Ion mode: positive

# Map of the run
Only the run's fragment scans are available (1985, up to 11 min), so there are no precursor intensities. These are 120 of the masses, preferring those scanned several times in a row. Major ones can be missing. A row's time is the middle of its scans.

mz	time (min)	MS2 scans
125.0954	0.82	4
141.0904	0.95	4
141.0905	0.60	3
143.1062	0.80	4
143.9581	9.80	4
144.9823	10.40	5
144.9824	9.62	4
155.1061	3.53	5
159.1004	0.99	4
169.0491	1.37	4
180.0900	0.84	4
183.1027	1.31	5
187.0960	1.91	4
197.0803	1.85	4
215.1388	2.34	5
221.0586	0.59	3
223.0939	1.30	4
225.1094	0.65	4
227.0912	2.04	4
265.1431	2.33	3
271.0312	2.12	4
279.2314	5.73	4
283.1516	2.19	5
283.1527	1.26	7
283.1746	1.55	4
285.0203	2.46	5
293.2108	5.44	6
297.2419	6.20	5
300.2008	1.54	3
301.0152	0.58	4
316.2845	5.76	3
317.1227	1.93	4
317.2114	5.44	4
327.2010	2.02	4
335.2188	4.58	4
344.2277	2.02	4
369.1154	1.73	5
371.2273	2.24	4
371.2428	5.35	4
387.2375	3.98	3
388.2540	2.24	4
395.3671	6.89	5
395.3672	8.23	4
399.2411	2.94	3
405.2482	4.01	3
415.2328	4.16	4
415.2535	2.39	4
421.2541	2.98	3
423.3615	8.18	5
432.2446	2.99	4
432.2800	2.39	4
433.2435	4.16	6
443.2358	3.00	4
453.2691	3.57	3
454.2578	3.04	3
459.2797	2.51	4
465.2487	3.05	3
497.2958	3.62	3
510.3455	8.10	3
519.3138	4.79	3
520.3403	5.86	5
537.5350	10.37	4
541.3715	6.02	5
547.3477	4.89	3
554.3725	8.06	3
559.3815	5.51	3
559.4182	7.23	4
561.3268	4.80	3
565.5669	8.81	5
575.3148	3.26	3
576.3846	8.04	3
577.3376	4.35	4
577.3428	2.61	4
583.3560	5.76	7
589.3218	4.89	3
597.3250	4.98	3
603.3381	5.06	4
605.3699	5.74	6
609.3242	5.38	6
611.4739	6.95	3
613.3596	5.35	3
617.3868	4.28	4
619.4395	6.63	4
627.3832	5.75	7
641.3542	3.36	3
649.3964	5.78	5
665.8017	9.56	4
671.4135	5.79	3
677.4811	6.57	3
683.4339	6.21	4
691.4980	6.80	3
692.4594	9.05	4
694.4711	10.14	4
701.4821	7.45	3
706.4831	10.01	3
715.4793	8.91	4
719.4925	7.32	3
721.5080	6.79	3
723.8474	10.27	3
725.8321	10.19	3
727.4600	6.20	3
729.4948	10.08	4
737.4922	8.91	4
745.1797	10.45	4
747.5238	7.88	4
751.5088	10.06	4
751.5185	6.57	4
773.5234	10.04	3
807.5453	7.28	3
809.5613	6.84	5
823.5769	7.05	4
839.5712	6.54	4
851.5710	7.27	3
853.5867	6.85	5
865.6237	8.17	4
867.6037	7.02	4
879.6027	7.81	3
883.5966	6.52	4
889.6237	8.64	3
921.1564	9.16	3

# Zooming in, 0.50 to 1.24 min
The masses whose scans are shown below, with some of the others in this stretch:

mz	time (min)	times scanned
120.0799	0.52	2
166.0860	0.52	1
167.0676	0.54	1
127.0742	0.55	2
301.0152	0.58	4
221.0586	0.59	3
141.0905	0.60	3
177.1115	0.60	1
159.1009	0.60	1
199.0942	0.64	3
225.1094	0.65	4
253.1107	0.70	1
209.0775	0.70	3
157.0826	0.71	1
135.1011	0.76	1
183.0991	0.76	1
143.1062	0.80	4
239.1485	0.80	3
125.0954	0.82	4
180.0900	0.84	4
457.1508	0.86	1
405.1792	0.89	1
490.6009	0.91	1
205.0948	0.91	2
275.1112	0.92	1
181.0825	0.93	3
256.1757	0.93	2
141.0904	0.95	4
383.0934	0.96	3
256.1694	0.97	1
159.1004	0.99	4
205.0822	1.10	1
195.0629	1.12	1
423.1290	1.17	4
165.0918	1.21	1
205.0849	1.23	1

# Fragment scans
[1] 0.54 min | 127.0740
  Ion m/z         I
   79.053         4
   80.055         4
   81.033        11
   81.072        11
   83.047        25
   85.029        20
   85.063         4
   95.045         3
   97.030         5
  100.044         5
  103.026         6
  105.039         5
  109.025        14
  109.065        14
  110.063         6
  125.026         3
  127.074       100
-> Precursor loses C2H2O to 85.063, C2H6O to 81.033. Small ions: 109.065 C7H9O+.

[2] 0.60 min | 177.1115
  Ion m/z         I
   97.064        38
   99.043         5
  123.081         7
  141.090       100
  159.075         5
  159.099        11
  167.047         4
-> C8H17O4+; most likely C8H16O4 as [M+H]+. No structure assigned. This scan alone may not settle the call. Confidence 0.80.
Fragment ions:
97.064 C6H9O+
99.043 C5H7O2+
141.090 C8H13O2+ (loss of 2 H2O)

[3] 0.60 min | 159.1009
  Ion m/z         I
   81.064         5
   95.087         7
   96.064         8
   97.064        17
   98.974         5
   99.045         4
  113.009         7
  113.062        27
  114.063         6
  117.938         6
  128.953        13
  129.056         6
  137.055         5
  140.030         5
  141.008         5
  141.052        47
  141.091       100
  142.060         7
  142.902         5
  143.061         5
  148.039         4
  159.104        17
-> Elutes with scan 2, and the two masses fit one molecule, C8H16O4, as [M+H]+ there and [M+H-H2O]+ here. So this ion is probably C8H15O3+.
Fragment ions:
97.064 C6H9O+ (loss of C2H6O2)
141.091 C8H13O2+ (loss of H2O)

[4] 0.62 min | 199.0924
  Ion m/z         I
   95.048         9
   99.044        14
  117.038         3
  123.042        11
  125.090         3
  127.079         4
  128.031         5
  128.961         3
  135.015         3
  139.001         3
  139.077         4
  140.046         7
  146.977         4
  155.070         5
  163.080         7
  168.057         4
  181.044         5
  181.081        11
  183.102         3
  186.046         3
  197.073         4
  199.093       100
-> Comes out with scan 2, and together they fit one molecule, C8H16O4, as [M+H]+ there and [M+Na]+ here. From this scan alone: Precursor loses H2O to 181.081.

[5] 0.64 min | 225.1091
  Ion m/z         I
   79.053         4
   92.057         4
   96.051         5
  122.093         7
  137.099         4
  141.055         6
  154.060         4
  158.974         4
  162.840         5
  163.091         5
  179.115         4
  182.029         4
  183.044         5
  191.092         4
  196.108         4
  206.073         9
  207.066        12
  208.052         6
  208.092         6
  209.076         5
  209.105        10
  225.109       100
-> Small ions: 154.060 C6H8N3O2+.

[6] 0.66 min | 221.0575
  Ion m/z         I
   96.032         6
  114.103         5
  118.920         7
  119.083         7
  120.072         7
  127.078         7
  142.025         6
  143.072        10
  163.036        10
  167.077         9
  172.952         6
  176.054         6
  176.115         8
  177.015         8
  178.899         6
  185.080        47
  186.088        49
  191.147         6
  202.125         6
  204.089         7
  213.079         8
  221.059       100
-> The ion is C10H10ClN4+. This scan alone may not settle the call.

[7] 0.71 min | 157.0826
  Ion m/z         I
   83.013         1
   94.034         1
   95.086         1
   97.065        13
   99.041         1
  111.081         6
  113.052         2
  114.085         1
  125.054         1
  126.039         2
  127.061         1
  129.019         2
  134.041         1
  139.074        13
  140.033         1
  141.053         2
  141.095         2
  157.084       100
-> Unassigned.

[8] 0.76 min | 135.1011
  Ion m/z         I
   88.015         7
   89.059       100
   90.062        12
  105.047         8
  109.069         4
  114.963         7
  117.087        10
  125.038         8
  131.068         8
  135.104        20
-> [M+H]+ of C6H14O3; best candidate, uncertain: 2-(2-Ethoxyethoxy)ethanol, CCOCCOCCO. This scan alone may not settle the call. Confidence 0.58.
Possible structures for C6H14O3 [M+H]+ (probability):
2-(2-Ethoxyethoxy)ethanol, CCOCCOCCO, p=0.58
none of these, p=0.42
Fragment ions:
89.059 C4H9O2+ (loss of C2H6O)

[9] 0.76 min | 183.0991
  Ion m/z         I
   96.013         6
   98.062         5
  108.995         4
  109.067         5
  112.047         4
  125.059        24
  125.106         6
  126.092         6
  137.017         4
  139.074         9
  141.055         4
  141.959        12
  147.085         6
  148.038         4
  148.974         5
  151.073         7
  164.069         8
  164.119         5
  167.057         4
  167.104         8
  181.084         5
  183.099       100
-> Reads as inorganic or metal-containing ion. This scan alone may not settle the call. Confidence 0.67.

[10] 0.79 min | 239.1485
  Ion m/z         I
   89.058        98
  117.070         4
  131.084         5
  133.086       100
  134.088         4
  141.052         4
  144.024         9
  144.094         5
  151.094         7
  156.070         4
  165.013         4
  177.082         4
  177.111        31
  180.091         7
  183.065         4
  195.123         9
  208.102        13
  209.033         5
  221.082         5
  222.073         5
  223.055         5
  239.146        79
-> Small ions: 133.086 C6H13O3+. Often a marker: 133.086 (polyethylene glycol unit); isomers are possible.

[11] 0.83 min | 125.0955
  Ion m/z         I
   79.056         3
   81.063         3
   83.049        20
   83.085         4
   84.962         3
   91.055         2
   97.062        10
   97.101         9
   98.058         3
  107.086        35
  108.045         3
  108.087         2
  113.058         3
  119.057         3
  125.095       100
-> C8H13O+; most likely C8H12O as [M+H]+. No structure assigned. This scan alone may not settle the call. Confidence 0.75.
Fragment ions:
83.049 C5H7O+ (loss of C3H6)
83.085 C6H11+ (loss of C2H2O)
91.055 C7H7+
97.101 C7H13+ (loss of CO)
107.086 C8H11+ (loss of H2O)
125.095 precursor

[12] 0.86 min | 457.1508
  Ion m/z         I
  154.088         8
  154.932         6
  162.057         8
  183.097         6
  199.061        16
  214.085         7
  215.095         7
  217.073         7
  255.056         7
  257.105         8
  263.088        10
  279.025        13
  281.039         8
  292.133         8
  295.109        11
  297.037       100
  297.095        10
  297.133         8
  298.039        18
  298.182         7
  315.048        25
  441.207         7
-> Tentative composition C24H25O9+. This scan alone may not settle the call. Confidence 0.68.
Fragment ions:
297.037 C16H9O6+
297.095 C14H17O7+
315.048 C16H11O7+

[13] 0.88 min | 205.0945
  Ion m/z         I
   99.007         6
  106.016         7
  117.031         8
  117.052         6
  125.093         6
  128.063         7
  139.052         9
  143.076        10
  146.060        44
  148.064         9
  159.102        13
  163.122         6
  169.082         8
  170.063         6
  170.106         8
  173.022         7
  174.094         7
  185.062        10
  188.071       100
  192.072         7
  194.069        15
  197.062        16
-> Unknown.

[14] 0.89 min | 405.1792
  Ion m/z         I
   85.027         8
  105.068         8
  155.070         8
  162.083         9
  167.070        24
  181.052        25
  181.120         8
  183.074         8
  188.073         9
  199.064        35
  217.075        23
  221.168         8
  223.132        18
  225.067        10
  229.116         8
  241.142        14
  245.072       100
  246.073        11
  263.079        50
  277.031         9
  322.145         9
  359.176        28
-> Tentative composition C24H25N2O4+. This scan alone may not settle the call.

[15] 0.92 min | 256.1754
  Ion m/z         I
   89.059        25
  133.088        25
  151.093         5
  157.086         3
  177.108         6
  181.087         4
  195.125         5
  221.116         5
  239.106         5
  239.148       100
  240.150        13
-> The ion is C10H26NO6+. This scan alone may not settle the call. Confidence 0.97.
Fragment ions:
89.059 C4H9O2+
239.148 C10H23O6+ (loss of NH3)

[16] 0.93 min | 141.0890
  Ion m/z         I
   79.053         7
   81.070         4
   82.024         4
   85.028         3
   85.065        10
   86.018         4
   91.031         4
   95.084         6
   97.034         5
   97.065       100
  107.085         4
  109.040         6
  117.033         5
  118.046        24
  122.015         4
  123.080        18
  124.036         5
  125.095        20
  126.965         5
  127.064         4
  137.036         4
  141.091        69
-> Small ions: 125.095 C8H13O+, 123.080 C8H11O+, 97.065 C6H9O+, 95.084 C7H11+, 85.065 C5H9O+, 79.053 C6H7+.

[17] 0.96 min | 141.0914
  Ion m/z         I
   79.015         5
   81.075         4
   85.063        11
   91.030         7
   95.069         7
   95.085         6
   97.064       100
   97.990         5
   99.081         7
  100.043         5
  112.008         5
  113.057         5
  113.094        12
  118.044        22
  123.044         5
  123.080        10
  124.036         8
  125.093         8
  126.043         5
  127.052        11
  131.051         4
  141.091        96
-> The ion is C8H13O2+. This scan alone may not settle the call. Confidence 0.97.
Fragment ions:
95.085 C7H11+ (loss of CH2O2)
97.064 C6H9O+ (loss of C2H4O)
99.081 C6H11O+ (loss of C2H2O)
123.080 C8H11O+ (loss of H2O)
141.091 precursor

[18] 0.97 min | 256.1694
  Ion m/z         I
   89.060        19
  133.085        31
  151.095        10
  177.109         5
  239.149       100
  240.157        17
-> Tentative composition C17H22NO+. This spectrum alone may not be enough to confirm it. Much of the strong signal is not assigned to this ion.

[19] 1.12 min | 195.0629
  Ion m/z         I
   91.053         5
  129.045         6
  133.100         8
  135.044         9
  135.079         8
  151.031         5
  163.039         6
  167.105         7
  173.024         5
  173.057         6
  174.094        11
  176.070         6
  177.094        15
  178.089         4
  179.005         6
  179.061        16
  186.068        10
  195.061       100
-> Tentative composition C8H12NaO4+. This scan alone may not settle the call.

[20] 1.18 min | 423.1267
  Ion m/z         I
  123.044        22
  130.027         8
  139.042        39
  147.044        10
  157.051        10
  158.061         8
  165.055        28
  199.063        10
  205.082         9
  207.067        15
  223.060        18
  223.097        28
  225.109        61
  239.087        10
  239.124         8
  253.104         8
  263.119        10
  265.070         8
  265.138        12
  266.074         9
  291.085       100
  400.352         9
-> [M+H]+ of C20H22O10; a weak lead is Oc1ccc(C2Oc3cc(OC4OCC(O)C(O)C4O)cc(O)c3CC2O)cc1O or something close to it. This scan alone may not settle the call. Confidence 0.54.
Possible structures for C20H22O10 [M+H]+ (probability):
Oc1ccc(C2Oc3cc(OC4OCC(O)C(O)C4O)cc(O)c3CC2O)cc1O, p=0.19
OCC1OC(Oc2cc(O)c3c(c2)OC(c2ccc(O)c(O)c2)C(O)C3)C(O)C1O, p=0.08
OCC1OC(OC2Cc3c(O)cc(O)cc3OC2c2ccc(O)c(O)c2)C(O)C1O, p=0.05
Oc1cc(O)c2c(c1)OC(c1ccc(O)c(O)c1)C(OC1OCC(O)C(O)C1O)C2, p=0.03
none of these, p=0.65
Fragment ions:
123.044 C7H7O2+
147.044 C9H7O2+
165.055 C9H9O3+
223.060 C11H11O5+
265.070 C13H13O6+
291.085 C15H15O6+

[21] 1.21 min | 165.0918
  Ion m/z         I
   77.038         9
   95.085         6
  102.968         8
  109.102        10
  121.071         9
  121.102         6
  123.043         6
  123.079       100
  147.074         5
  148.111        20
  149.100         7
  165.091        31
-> C10H13O2+; most likely C10H12O2 as [M+H]+. No structure assigned. This scan alone may not settle the call. Confidence 0.71.
Fragment ions:
77.038 C6H5+ (loss of C4H8O2)
95.085 C7H11+ (loss of C3H2O2)
123.043 C7H7O2+ (loss of C3H6)
123.079 C8H11O+ (loss of C2H2O)
165.091 precursor

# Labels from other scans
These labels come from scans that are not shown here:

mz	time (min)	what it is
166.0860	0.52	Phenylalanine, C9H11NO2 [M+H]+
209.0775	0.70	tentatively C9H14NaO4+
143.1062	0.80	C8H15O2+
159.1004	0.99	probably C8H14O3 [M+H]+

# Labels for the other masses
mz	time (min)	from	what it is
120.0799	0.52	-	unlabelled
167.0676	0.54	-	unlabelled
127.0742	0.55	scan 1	unlabelled
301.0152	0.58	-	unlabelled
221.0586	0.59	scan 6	probably C10H10ClN4+
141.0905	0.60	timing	probably [M+H-2H2O]+ of the molecule that gives 177.1115 (C8H16O4)
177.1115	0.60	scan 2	probably C8H16O4 [M+H]+
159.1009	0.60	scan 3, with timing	probably [M+H-H2O]+ of the molecule that gives 177.1115 (C8H16O4)
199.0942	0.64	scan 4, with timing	probably [M+Na]+ of the molecule that gives 177.1115 (C8H16O4)
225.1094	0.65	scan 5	unlabelled
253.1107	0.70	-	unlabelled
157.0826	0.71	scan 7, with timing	probably [M+Na]+ of the molecule that gives 135.1011 (tentatively 2-(2-Ethoxyethoxy)ethanol), usually a lab contaminant
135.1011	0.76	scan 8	tentatively 2-(2-Ethoxyethoxy)ethanol, C6H14O3 [M+H]+, usually a lab contaminant
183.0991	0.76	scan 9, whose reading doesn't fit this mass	unlabelled
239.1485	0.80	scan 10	unlabelled
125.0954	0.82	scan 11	probably C8H12O [M+H]+
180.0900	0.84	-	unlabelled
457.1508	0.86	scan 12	tentatively C24H25O9+
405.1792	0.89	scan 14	tentatively C24H25N2O4+
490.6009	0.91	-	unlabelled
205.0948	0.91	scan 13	unlabelled
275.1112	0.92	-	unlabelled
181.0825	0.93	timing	probably [M+Na]+ of the molecule that gives 159.1004 (C8H14O3)
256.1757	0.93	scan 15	probably C10H26NO6+
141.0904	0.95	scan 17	probably C8H13O2+
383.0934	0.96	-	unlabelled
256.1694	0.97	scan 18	tentatively C17H22NO+ (the spectrum may be mixed)
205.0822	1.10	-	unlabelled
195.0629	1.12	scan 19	tentatively C8H12NaO4+
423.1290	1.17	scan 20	tentatively Oc1ccc(C2Oc3cc(OC4OCC(O)C(O)C4O)cc(O)c3CC2O)cc1O or an isomer, C20H22O10 [M+H]+
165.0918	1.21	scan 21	probably C10H12O2 [M+H]+
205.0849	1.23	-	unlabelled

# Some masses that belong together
- At 0.60 min, 4 masses probably come from one molecule, C8H16O4: 177.1115 [M+H]+, 199.0942 [M+Na]+, 159.1009 [M+H-H2O]+ and 141.0905 [M+H-2H2O]+.
- At 0.76 min, 2 masses probably come from one molecule, tentatively 2-(2-Ethoxyethoxy)ethanol (C6H14O3), usually a lab contaminant: 135.1011 [M+H]+ and 157.0826 [M+Na]+.
- At 0.99 min, 2 masses probably come from one molecule, C8H14O3: 159.1004 [M+H]+ and 181.0825 [M+Na]+.